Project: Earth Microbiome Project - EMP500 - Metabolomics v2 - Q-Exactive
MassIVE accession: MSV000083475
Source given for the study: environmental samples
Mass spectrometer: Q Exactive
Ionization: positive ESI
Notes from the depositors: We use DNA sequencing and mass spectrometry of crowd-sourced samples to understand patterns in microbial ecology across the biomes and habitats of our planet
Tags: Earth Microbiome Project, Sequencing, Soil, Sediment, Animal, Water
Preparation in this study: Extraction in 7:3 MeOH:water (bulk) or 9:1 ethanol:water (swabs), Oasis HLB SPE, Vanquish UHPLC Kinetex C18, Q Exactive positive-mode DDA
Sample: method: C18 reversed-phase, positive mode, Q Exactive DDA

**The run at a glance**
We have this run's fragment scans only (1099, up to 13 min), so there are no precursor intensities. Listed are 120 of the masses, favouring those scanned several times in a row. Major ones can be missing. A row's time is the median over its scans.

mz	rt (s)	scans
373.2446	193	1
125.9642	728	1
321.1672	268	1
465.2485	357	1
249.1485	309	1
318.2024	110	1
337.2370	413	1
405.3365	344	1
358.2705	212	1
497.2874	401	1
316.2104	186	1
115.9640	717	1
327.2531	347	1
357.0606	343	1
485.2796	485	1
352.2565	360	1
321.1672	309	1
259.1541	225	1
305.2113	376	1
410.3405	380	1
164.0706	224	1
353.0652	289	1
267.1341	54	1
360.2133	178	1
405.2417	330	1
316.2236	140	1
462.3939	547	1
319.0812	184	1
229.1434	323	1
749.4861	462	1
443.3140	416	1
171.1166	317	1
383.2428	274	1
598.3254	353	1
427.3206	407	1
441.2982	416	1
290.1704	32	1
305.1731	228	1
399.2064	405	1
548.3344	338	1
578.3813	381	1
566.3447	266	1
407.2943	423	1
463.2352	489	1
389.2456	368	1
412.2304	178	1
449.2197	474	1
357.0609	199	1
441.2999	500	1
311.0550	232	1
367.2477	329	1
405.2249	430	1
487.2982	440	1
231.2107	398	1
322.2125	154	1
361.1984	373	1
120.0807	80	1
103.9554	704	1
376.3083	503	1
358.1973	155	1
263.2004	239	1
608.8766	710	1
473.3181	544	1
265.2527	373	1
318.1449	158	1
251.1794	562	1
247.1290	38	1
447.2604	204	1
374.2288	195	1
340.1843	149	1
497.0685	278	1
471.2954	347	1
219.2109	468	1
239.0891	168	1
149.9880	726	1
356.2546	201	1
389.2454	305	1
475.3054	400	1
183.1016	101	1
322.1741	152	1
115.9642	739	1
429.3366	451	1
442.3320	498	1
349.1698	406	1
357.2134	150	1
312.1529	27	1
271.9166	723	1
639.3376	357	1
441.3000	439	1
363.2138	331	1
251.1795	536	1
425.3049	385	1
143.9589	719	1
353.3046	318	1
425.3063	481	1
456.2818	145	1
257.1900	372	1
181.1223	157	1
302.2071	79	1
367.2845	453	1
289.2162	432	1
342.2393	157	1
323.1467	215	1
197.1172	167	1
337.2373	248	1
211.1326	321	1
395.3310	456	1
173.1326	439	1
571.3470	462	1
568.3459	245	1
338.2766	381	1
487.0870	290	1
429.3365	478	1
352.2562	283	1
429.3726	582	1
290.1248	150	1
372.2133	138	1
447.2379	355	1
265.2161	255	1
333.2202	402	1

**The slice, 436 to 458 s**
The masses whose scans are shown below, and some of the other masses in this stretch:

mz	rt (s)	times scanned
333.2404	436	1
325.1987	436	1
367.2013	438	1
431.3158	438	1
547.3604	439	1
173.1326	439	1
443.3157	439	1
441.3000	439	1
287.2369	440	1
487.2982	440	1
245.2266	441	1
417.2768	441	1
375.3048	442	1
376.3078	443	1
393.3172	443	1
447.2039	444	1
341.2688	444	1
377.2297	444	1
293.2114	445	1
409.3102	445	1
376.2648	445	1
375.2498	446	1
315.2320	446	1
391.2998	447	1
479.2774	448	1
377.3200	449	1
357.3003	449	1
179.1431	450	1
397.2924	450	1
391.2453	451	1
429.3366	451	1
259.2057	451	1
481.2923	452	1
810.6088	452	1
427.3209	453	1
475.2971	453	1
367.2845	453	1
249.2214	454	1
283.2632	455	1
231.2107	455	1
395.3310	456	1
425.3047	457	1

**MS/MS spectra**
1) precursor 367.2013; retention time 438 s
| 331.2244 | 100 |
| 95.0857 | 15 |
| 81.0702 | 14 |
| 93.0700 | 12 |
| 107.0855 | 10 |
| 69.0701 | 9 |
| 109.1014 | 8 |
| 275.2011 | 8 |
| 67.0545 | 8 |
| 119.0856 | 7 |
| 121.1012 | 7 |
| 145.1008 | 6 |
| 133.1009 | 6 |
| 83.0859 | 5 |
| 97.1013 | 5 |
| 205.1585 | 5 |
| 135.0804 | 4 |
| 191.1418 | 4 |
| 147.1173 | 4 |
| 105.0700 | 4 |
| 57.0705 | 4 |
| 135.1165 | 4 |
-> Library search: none. Formula: undetermined. Neutral losses: HCl to 331.2244. Small ions: 107.0855 C8H11+, 95.0857 C7H11+, 93.0700 C7H9+, 81.0702 C6H9+, 69.0701 C5H9+.

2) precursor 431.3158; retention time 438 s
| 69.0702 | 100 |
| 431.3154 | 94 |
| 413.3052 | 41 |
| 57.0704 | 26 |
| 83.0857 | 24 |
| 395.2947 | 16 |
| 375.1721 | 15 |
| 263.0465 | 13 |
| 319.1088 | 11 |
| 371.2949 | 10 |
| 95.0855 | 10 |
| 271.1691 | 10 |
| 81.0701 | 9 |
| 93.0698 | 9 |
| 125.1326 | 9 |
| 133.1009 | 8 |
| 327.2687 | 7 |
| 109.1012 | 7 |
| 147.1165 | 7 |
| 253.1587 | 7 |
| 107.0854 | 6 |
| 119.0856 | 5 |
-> Composition C27H43O4+; not identified further. Confidence 1.00.

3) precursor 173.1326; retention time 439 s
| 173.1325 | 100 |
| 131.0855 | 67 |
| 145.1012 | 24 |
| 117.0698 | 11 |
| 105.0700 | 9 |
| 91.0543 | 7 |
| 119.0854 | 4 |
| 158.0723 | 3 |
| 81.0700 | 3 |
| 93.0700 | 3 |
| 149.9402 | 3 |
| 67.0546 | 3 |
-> Composition C13H17+; not identified further. Confidence 0.99.

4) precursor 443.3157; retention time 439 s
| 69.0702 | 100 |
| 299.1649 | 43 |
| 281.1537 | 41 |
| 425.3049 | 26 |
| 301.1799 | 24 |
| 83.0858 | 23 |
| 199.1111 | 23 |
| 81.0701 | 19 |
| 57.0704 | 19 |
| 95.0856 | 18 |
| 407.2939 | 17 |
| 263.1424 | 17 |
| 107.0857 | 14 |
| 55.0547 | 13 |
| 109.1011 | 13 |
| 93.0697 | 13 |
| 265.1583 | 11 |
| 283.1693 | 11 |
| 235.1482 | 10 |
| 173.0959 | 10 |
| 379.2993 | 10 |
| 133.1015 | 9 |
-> Composition C28H43O4+; not identified further. Confidence 1.00.

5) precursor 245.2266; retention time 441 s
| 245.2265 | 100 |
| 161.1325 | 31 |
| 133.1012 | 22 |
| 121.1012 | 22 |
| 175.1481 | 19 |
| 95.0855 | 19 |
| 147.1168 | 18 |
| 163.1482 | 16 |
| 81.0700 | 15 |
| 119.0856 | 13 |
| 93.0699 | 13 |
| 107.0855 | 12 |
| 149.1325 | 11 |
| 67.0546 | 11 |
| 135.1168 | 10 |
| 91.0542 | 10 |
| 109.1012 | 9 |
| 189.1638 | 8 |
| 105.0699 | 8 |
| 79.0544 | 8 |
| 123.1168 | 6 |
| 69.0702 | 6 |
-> Composition C18H29+; not identified further. Confidence 1.00.

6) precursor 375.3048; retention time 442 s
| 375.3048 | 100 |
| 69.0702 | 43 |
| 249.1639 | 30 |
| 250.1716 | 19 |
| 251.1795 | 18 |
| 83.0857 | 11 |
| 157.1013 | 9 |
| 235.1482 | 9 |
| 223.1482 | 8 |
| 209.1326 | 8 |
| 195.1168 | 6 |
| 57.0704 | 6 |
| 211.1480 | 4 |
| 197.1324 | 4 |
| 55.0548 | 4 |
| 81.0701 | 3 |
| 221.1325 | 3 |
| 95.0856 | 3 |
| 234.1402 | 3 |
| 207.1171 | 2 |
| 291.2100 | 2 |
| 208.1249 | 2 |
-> Composition C28H39+; not identified further. Confidence 1.00.

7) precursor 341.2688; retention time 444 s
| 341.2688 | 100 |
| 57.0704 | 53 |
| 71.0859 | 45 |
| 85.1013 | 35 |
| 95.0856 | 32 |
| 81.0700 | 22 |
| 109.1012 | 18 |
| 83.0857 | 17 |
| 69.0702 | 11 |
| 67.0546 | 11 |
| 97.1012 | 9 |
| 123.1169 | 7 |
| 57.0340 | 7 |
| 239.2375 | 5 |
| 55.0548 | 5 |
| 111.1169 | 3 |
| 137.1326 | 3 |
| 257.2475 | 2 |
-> Composition C20H37O4+; not identified further. Another ion of the same compound would help confirm this. Confidence 0.93.

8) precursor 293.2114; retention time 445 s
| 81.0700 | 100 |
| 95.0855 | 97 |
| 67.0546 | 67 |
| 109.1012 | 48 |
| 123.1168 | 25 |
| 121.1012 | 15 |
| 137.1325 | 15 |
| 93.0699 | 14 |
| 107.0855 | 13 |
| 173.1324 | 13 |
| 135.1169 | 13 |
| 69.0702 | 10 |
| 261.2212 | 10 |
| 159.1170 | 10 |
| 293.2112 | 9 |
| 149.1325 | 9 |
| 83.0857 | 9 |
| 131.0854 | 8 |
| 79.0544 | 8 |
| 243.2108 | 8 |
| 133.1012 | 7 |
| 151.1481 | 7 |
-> Composition C18H29O3+; not identified further. Confidence 1.00.

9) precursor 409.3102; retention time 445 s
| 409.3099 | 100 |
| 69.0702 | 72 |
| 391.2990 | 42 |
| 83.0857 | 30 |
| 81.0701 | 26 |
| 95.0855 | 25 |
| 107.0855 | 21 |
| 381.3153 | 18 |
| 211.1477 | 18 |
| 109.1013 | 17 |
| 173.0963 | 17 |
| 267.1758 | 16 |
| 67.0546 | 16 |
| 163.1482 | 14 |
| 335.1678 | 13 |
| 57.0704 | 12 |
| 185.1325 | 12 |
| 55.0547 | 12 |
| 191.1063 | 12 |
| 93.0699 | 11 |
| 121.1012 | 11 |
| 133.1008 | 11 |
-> Assigned ions: 391.2990 C28H39O+, 69.0702 C5H9+. Composition C28H41O2+; not identified further. Confidence 0.93.

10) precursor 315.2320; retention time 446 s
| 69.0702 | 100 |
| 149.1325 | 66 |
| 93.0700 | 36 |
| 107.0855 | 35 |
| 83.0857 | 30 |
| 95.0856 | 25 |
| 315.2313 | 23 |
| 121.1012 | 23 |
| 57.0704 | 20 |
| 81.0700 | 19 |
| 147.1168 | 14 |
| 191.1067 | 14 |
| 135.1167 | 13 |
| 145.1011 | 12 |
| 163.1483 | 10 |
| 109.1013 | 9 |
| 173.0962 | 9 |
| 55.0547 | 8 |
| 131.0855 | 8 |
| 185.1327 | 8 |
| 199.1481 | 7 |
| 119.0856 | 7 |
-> Composition C21H31O2+; not identified further. Confidence 1.00.

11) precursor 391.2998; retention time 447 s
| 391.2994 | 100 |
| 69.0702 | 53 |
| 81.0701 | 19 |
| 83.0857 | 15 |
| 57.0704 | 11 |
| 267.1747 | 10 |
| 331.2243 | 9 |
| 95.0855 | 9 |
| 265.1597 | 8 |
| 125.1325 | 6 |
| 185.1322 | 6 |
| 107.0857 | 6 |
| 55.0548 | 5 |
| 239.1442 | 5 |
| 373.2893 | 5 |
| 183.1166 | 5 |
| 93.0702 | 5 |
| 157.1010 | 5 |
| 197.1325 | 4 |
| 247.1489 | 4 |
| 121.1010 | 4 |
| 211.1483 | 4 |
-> Fragments: 83.0857 C6H11+, 81.0701 C6H9+, 69.0702 C5H9+. Composition C28H39O+; not identified further. Confidence 0.97.

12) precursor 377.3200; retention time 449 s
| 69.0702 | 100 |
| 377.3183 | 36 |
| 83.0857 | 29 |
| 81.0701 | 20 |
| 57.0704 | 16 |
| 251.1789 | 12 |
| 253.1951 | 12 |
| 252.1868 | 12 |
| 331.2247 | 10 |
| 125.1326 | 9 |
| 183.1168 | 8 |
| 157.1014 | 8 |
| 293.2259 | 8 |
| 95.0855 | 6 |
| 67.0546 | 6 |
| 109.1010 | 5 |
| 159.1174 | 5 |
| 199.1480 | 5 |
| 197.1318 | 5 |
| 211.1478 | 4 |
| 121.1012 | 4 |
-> Composition C28H41+; not identified further. Confidence 1.00. Class: Steroids and steroid derivatives.

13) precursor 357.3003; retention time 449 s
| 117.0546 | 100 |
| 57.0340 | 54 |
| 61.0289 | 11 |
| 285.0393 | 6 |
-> Likely formula C21H40O4 ([M+H]+, ion C21H41O4+). Confidence 0.82.

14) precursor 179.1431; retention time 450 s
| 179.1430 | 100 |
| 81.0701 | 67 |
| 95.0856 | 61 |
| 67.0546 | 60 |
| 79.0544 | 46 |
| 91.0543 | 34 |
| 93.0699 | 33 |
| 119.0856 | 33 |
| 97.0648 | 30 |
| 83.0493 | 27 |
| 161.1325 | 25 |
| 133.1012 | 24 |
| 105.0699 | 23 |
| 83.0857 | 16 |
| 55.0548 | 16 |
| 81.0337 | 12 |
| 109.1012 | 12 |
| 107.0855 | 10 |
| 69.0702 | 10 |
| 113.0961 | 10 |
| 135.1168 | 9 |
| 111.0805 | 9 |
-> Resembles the [M+H-H2O]+ spectrum of FA 18:2 (m/z 263.2369); the precursor differs by -C6H12. 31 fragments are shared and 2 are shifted. That gives C12H19O+.

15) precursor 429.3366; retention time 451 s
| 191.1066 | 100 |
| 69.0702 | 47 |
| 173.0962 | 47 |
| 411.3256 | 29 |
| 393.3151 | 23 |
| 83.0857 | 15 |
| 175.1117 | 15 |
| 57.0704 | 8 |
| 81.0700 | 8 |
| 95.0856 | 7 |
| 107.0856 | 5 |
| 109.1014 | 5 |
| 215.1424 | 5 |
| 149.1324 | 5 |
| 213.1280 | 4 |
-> Level 3: C28H44O3 | [M+H]+ | Ergosterol peroxide or isomer | CC(C)C(C)C=CC(C)C1CCC2C1(C)CCC1C23C=CC2(CC(O)CCC12C)OO3. Compound class: Lipids and lipid-like molecules / Steroids and steroid derivatives.

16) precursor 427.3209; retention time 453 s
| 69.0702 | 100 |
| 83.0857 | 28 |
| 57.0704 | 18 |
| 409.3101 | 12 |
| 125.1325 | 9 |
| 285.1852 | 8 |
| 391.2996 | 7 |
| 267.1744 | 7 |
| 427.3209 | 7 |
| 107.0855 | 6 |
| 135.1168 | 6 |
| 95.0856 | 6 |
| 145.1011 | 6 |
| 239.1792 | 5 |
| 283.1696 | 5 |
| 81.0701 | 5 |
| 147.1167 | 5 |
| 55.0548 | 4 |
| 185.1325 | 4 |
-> Likely formula C28H42O3 ([M+H]+, ion C28H43O3+). Confidence 0.79. Class: Steroids and steroid derivatives.
Possible structures for C28H42O3 [M+H]+ (probability): 5,8-Epidioxyergosta-6,9(11),22-trien-3-ol, CC(C)C(C)C=CC(C)C1CCC2C34C=CC5(CC(O)CCC5(C)C3=CCC12C)OO4 (0.07) | CC(C)C(C)C=CC(C)C1CCC2C3C(=O)C4OC45CC(O)CCC5(C)C3=CCC12C (0.06) | other (0.87)

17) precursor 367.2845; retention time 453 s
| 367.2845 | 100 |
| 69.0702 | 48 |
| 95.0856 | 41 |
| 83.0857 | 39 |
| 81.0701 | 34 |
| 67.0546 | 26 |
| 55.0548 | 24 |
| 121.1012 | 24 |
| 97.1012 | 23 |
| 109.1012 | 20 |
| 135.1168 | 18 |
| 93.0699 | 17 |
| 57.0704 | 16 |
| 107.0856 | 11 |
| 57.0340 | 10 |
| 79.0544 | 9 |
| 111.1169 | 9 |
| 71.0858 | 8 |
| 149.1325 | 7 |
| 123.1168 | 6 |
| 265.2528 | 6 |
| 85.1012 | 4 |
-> Composition C22H39O4+; not identified further. Confidence 1.00.

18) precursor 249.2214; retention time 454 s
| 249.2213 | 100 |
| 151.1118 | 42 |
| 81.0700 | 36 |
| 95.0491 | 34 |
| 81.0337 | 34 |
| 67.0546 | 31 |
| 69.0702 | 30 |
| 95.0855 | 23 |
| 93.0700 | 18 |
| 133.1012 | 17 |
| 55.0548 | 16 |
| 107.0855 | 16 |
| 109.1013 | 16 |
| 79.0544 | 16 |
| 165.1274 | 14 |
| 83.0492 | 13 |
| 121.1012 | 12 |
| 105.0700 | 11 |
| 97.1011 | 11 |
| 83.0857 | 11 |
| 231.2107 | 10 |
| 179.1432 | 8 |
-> Assigned ions: 151.1118 C10H15O+, 95.0491 C6H7O+, 81.0700 C6H9+, 81.0337 C5H5O+, 69.0702 C5H9+, 67.0546 C5H7+. Composition C17H29O+; not identified further. Confidence 0.98.

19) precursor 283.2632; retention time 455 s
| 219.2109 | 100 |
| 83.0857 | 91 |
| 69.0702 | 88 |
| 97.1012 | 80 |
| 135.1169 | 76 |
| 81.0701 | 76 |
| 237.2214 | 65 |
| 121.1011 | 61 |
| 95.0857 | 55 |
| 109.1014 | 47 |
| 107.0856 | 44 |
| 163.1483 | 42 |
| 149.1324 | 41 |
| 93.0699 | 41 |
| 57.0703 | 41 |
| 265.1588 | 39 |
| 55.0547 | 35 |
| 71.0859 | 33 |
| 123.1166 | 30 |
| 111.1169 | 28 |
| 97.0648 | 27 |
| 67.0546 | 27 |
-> [M+H]+ of C18H34O2. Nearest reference: FA 18:1; the fit is partial.

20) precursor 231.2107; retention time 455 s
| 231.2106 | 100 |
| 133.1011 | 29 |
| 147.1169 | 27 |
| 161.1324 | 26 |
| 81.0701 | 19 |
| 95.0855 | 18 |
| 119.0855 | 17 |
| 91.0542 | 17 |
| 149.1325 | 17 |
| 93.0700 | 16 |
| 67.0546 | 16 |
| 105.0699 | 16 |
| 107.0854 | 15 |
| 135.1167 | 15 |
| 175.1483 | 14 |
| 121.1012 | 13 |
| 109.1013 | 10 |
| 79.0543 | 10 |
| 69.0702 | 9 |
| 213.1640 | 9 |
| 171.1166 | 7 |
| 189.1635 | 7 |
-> Composition C17H27+; not identified further. Confidence 1.00.

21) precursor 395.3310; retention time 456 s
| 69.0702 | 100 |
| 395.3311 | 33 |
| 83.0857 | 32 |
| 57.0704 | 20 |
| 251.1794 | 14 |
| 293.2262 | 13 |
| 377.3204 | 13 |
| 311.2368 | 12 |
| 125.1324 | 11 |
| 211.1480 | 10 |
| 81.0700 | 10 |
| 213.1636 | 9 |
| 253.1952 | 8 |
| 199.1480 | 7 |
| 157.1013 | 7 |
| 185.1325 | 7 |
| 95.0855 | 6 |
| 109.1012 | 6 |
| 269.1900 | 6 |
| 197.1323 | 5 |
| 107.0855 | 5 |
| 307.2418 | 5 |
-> Fragment formulas: 251.1794 C19H23+, 83.0857 C6H11+, 69.0702 C5H9+, 57.0704 C4H9+. Likely formula C28H42O ([M+H]+, ion C28H43O+). Confidence 0.77. Class: Steroids and steroid derivatives.
Possible structures (probability): CC(C)C(C)C=CC(C)C1CC=C2C3=C(CCC21C)C1(C)CCC(O)CC1=CC3 as [M+H]+ (0.22) | Cerevisterol, CC(C)C(C)C=CC(C)C1CCC2C3=CC(O)C4(O)CC(O)CCC4(C)C3CCC21C as [M+H-2H2O]+ (0.14) | other (0.64)

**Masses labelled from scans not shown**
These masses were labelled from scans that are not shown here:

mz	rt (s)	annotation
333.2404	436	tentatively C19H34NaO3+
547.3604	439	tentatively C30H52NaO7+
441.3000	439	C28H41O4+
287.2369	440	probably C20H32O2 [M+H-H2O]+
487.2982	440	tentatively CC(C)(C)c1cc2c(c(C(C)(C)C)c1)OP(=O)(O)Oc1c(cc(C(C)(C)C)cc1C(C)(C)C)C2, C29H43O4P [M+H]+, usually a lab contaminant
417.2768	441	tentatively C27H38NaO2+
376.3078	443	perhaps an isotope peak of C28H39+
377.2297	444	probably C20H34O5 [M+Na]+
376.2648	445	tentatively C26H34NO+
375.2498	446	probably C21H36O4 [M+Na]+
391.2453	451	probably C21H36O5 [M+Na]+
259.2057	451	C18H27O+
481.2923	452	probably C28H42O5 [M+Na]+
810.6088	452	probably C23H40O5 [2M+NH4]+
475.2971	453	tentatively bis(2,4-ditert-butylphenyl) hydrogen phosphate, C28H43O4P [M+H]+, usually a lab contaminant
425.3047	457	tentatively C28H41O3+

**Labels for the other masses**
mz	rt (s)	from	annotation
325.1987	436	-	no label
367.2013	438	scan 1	no label
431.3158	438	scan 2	C27H43O4+
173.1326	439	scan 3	C13H17+
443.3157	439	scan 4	C28H43O4+
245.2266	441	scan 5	C18H29+
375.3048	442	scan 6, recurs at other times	C28H39+ (perhaps background, or a peak's tail)
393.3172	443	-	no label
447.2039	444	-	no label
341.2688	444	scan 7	probably C20H37O4+
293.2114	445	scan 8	C18H29O3+
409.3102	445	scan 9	C28H41O2+
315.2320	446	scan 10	C21H31O2+
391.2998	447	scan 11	C28H39O+
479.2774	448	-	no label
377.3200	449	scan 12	C28H41+
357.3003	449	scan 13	probably C21H40O4 [M+H]+
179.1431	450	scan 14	C12H19O+
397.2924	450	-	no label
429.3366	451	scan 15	tentatively Ergosterol peroxide or an isomer, C28H44O3 [M+H]+
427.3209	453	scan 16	probably C28H42O3 [M+H]+
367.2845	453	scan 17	C22H39O4+
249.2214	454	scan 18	C17H29O+
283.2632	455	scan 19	tentatively FA 18:1 or an isomer, C18H34O2 [M+H]+
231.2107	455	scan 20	C17H27+
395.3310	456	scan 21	probably C28H42O [M+H]+